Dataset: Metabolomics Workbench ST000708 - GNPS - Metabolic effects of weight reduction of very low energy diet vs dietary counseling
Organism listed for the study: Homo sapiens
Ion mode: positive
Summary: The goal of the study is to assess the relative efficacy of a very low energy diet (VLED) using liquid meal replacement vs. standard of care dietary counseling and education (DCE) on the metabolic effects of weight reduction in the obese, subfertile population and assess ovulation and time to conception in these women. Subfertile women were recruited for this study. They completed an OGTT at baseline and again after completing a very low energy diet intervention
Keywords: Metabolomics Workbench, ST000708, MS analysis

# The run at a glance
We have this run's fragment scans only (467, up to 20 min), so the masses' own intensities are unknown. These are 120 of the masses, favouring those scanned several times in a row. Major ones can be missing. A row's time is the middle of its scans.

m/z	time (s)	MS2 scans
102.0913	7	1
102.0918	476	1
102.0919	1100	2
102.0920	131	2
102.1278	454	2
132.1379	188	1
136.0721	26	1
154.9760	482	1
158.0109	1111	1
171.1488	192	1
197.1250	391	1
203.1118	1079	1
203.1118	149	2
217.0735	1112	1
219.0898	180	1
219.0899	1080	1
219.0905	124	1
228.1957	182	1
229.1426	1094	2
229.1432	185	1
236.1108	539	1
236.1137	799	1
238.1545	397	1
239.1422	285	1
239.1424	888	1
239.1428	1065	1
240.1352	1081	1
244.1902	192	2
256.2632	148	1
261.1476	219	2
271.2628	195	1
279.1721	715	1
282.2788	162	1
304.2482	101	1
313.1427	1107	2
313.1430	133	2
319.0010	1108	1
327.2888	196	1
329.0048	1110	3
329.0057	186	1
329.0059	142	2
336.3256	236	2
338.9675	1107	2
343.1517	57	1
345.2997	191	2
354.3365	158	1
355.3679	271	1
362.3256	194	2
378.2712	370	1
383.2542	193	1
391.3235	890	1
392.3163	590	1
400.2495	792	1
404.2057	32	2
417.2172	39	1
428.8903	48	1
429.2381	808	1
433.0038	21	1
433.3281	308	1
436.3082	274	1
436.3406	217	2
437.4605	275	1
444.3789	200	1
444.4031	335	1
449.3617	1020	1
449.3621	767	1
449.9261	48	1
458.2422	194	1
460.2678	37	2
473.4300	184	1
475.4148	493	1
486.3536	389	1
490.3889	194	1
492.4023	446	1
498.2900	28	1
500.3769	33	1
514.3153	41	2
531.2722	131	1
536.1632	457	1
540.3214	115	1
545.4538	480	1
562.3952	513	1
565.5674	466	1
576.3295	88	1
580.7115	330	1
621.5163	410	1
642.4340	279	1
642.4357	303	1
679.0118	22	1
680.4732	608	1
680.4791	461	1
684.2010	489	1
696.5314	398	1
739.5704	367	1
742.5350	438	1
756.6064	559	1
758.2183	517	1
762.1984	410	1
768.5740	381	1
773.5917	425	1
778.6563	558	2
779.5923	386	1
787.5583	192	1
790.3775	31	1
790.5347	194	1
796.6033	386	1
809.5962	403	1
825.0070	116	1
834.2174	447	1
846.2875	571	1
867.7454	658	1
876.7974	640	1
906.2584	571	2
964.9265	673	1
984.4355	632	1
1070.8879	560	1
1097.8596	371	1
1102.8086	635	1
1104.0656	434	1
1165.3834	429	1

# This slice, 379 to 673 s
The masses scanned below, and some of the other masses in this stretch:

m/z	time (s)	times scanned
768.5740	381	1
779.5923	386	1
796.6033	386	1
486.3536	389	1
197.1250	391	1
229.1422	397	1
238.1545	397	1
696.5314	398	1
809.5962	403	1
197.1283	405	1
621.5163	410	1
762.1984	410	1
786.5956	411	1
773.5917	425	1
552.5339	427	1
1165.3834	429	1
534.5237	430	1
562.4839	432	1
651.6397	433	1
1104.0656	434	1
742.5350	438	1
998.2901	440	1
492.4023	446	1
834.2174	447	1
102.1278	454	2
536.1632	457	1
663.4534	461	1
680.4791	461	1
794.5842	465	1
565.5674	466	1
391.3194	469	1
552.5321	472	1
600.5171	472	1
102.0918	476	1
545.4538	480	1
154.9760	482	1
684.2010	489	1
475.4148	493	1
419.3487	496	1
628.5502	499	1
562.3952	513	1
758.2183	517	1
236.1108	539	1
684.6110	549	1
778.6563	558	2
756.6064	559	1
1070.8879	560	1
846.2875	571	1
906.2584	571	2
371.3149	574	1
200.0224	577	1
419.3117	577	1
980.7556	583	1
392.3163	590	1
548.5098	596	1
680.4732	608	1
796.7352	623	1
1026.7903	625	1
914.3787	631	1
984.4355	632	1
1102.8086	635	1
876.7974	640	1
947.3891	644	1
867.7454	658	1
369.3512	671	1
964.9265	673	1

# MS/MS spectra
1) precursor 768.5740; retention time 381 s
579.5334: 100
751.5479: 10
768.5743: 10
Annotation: Level 3: PG 34:0 | C40H79O10P | [M+NH4]+. Only the total of carbons and double bonds is known.
Peak assignments:
- 579.5334 C37H71O4+
- 751.5479 C40H80O10P+
- 768.5743 C40H83NO10P+ precursor

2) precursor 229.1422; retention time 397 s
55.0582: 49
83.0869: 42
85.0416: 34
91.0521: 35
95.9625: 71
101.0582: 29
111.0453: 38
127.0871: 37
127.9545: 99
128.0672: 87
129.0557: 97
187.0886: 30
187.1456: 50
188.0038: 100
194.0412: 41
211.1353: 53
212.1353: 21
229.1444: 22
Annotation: Best ion formula, uncertain: C12H21O4+. This spectrum alone may not be enough to confirm it.

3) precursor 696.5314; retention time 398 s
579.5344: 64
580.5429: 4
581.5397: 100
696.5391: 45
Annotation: Formula candidates: C40H75NO6P+, score 0.49.

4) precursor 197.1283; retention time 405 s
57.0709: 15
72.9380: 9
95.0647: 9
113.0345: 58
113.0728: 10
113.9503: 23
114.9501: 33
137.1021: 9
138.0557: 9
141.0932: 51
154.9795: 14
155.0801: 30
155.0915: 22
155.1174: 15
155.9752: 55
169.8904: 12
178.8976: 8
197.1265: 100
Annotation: Mass differences fit C2H2O to 155.1174, C3H9N to 138.0557. Small ions: 113.0345 C4H5N2O2+.

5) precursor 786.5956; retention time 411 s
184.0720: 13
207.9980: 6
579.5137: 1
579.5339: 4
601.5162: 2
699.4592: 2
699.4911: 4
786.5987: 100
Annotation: Level 3: PC 36:2 | C44H84NO8P | [M+H]+.
Peak assignments:
- 579.5339 C37H71O4+
- 786.5987 C44H85NO8P+ precursor

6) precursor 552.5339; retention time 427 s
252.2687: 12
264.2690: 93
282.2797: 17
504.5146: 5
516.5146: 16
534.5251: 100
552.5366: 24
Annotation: Fragments are those of a ceramide. Mass fits Cer 18:1;O2/17:0, C35H69NO3, as [M+H]+. Double-bond positions are not determined.
Peak assignments:
- 252.2687 C17H34N+
- 264.2690 C18H34N+
- 282.2797 C18H36NO+
- 504.5146 C34H66NO+
- 516.5146 C35H66NO+
- 534.5251 C35H68NO2+
- 552.5366 C35H70NO3+ precursor

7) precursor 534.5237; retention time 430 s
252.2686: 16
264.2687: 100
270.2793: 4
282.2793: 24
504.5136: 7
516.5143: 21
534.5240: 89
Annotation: Appears at about the same time as scan 6, and together they fit one molecule, C35H69NO3, as [M+H]+ there and [M+H-H2O]+ here. The ion is then C35H68NO2+.
Peak assignments:
- 252.2686 C17H34N+
- 264.2687 C18H34N+
- 270.2793 C17H36NO+
- 282.2793 C18H36NO+
- 504.5136 C34H66NO+
- 516.5143 C35H66NO+
- 534.5240 C35H68NO2+ precursor

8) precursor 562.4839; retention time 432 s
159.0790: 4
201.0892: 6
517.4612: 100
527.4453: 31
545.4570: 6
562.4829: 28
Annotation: Formula candidates: C35H64NO4+, score 0.31.

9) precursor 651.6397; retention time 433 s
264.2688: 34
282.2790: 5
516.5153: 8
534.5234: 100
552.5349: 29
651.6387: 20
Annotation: [M+NH4]+ of Cer 41:2;O2, C41H79NO3.
Peak assignments:
- 264.2688 C18H34N+
- 282.2790 C18H36NO+
- 534.5234 C35H68NO2+
- 552.5349 C35H70NO3+
- 651.6387 C41H83N2O3+ precursor

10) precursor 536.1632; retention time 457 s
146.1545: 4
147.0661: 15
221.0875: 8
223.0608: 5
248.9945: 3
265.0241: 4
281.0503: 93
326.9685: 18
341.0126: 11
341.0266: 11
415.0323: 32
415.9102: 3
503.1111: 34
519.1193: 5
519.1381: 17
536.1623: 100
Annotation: Likely siloxane background ion.

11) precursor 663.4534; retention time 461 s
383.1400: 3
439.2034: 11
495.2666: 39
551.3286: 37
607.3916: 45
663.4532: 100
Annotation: Putatively Tris(2,4-di-tert-butylphenyl)phosphate (C42H63O4P, [M+H]+): CC(C)(C)c1ccc(OP(=O)(Oc2ccc(C(C)(C)C)cc2C(C)(C)C)Oc2ccc(C(C)(C)C)cc2C(C)(C)C)c(C(C)(C)C)c1 No standard was run, so an isomer is possible. (Organic acids and derivatives / Organic phosphoric acids and derivatives).
Peak assignments:
- 383.1400 C22H24O4P+
- 439.2034 C26H32O4P+
- 495.2666 C30H40O4P+
- 551.3286 C34H48O4P+
- 607.3916 C38H56O4P+
- 663.4532 C42H64O4P+ precursor

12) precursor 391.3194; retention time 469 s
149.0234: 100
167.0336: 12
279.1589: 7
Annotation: Best ion formula, uncertain: C25H43O3+. This spectrum alone may not be enough to confirm it.

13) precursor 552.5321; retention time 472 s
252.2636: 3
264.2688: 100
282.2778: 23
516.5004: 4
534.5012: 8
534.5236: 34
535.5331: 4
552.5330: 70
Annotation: Cer 18:1;O2/17:0, C35H69NO3, [M+H]+; ceramide by its class-specific fragments.
Peak assignments:
- 264.2688 C18H34N+
- 282.2778 C18H36NO+
- 534.5236 C35H68NO2+
- 552.5330 C35H70NO3+ precursor

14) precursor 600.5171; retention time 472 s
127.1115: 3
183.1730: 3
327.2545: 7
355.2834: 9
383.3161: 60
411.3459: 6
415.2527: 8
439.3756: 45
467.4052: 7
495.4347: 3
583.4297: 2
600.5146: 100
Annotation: Lipid: TG 32:0 (C35H66O6, [M+NH4]+). Only the total of carbons and double bonds is known.
Peak assignments:
- 127.1115 C8H15O+
- 327.2545 C22H33NO+•
- 355.2834 C21H39O4+
- 383.3161 C23H43O4+
- 411.3459 C25H47O4+
- 600.5146 C35H70NO6+ precursor

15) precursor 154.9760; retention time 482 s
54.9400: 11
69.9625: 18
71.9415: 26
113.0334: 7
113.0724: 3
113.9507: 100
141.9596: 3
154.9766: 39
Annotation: Likely inorganic or metal-containing ion.

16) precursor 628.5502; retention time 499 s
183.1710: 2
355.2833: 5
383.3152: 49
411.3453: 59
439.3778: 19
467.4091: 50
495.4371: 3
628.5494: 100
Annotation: [M+NH4]+ of TG 34:0, C37H70O6 (rule-based lipid annotation).
Peak assignments:
- 355.2833 C21H39O4+
- 383.3152 C23H43O4+
- 411.3453 C25H47O4+
- 439.3778 C27H51O4+
- 467.4091 C29H55O4+
- 628.5494 C37H74NO6+ precursor

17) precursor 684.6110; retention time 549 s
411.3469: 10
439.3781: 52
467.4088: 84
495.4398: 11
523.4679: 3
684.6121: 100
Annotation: triacylglycerol; TG 38:0; C41H78O6; [M+NH4]+.
Peak assignments:
- 411.3469 C25H47O4+
- 439.3781 C27H51O4+
- 467.4088 C29H55O4+
- 495.4398 C31H59O4+
- 684.6121 C41H82NO6+ precursor

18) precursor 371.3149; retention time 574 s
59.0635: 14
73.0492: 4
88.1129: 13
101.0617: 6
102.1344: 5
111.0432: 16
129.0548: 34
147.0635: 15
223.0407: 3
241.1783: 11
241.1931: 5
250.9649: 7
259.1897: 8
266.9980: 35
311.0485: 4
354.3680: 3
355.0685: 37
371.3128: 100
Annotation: Small ions: 129.0548 C6H9O3+.

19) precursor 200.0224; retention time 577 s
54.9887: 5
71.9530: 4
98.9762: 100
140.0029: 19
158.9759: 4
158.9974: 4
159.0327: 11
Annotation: Probably not a sample metabolite as such: calcium adduct ion, CaC6H10NO4+.

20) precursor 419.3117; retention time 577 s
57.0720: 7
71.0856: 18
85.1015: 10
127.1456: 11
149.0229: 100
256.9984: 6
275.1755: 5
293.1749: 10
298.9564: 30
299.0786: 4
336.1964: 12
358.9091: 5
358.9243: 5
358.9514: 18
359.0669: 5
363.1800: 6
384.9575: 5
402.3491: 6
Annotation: Small ions: 85.1015 C6H13+, 71.0856 C5H11+.

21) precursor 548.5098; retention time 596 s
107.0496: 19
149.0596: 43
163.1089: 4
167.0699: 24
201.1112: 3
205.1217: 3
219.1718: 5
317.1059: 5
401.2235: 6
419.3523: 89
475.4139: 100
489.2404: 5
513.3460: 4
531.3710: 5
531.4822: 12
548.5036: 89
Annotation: Mass differences fit NH3 to 531.4822. Small ions: 107.0496 C7H7O+.

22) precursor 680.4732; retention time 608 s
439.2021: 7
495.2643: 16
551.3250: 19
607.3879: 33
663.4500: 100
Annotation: Formula candidates: C35H70NO9S+, score 0.14.

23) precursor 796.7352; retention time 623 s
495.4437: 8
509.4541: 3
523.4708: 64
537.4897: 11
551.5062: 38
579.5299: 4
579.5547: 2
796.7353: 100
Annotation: Lipid: TG 46:0 (C49H94O6, [M+NH4]+).
Peak assignments:
- 509.4541 C32H61O4+
- 523.4708 C33H63O4+
- 796.7353 C49H98NO6+ precursor

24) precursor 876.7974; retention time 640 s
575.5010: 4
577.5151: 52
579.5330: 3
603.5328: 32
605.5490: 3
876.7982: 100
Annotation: triacylglycerol; TG 52:2; C55H102O6; [M+NH4]+. Only the total of carbons and double bonds is known.
Peak assignments:
- 575.5010 C37H67O4+
- 579.5330 C37H71O4+
- 603.5328 C39H71O4+
- 605.5490 C39H73O4+
- 876.7982 C55H106NO6+ precursor

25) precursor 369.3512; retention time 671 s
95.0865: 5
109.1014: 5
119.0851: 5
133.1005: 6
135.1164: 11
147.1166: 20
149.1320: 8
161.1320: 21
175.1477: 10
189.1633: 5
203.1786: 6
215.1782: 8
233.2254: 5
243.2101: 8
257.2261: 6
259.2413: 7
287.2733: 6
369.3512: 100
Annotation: Ion formula C27H45+; adduct and structure open. Class: Steroids and steroid derivatives.
Peak assignments:
- 109.1014 C8H13+
- 119.0851 C9H11+
- 133.1005 C10H13+
- 135.1164 C10H15+
- 147.1166 C11H15+
- 149.1320 C11H17+
- 161.1320 C12H17+
- 175.1477 C13H19+
- 189.1633 C14H21+
- 203.1786 C15H23+
- 233.2254 C17H29+
- 243.2101 C18H27+
- 257.2261 C19H29+
- 259.2413 C19H31+
- 287.2733 C21H35+
- 369.3512 C27H45+ precursor

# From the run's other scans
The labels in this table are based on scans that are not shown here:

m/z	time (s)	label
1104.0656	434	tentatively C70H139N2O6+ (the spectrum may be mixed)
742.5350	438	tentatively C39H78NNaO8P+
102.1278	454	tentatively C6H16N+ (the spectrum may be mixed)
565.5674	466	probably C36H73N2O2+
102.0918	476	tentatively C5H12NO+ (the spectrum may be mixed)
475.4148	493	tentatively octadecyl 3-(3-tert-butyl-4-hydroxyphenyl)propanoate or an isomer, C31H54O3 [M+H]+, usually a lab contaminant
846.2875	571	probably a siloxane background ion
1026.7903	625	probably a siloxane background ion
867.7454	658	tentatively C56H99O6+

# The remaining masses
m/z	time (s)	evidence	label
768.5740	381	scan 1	PG 34:0 or its isomer BMP, C40H79O10P [M+NH4]+
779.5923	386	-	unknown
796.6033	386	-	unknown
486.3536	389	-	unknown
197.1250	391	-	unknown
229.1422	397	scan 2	tentatively C12H21O4+
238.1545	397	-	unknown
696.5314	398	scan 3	unknown
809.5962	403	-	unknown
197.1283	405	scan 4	unknown
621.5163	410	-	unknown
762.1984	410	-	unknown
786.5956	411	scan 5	PC 36:2, C44H84NO8P [M+H]+
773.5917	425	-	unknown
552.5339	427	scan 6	Cer 18:1;O2/17:0, C35H69NO3 [M+H]+
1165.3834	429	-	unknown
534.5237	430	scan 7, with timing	probably [M+H-H2O]+ of the molecule that gives 552.5339 (Cer 18:1;O2/17:0)
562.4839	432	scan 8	unknown
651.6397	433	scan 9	Cer 41:2;O2, C41H79NO3 [M+NH4]+
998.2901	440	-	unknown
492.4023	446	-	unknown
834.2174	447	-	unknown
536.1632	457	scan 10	probably a siloxane background ion
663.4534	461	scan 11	putatively Tris(2,4-di-tert-butylphenyl)phosphate, C42H63O4P [M+H]+, usually a lab contaminant
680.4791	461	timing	probably [M+NH4]+ of the molecule that gives 663.4534 (putatively Tris(2,4-di-tert-butylphenyl)phosphate), usually a lab contaminant
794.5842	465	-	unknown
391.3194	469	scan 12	tentatively C25H43O3+
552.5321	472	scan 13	Cer 18:1;O2/17:0, C35H69NO3 [M+H]+
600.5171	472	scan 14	TG 32:0, C35H66O6 [M+NH4]+
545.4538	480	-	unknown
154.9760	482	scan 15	probably an inorganic or metal-containing ion
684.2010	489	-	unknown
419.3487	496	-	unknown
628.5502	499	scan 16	TG 34:0, C37H70O6 [M+NH4]+
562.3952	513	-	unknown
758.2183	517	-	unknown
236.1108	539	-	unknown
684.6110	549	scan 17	TG 38:0, C41H78O6 [M+NH4]+
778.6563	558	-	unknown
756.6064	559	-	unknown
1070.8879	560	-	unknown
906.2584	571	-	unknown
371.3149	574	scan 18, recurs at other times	unknown (perhaps background, or a peak's tail)
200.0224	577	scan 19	probably a calcium adduct ion
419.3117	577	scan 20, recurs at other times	unknown (perhaps background, or a peak's tail)
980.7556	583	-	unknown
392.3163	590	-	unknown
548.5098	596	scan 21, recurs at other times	unknown (perhaps background, or a peak's tail)
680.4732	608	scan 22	unknown
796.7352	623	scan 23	TG 46:0, C49H94O6 [M+NH4]+
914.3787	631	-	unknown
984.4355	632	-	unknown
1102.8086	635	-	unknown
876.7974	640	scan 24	TG 52:2, C55H102O6 [M+NH4]+
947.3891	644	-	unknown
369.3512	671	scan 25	C27H45+
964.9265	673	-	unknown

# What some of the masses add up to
- At 427 s, 2 masses probably come from one molecule, Cer 18:1;O2/17:0 (C35H69NO3): 552.5339 [M+H]+ and 534.5237 [M+H-H2O]+.
- At 461 s, 2 masses probably come from one molecule, putatively Tris(2,4-di-tert-butylphenyl)phosphate (C42H63O4P), usually a lab contaminant: 663.4534 [M+H]+ and 680.4791 [M+NH4]+.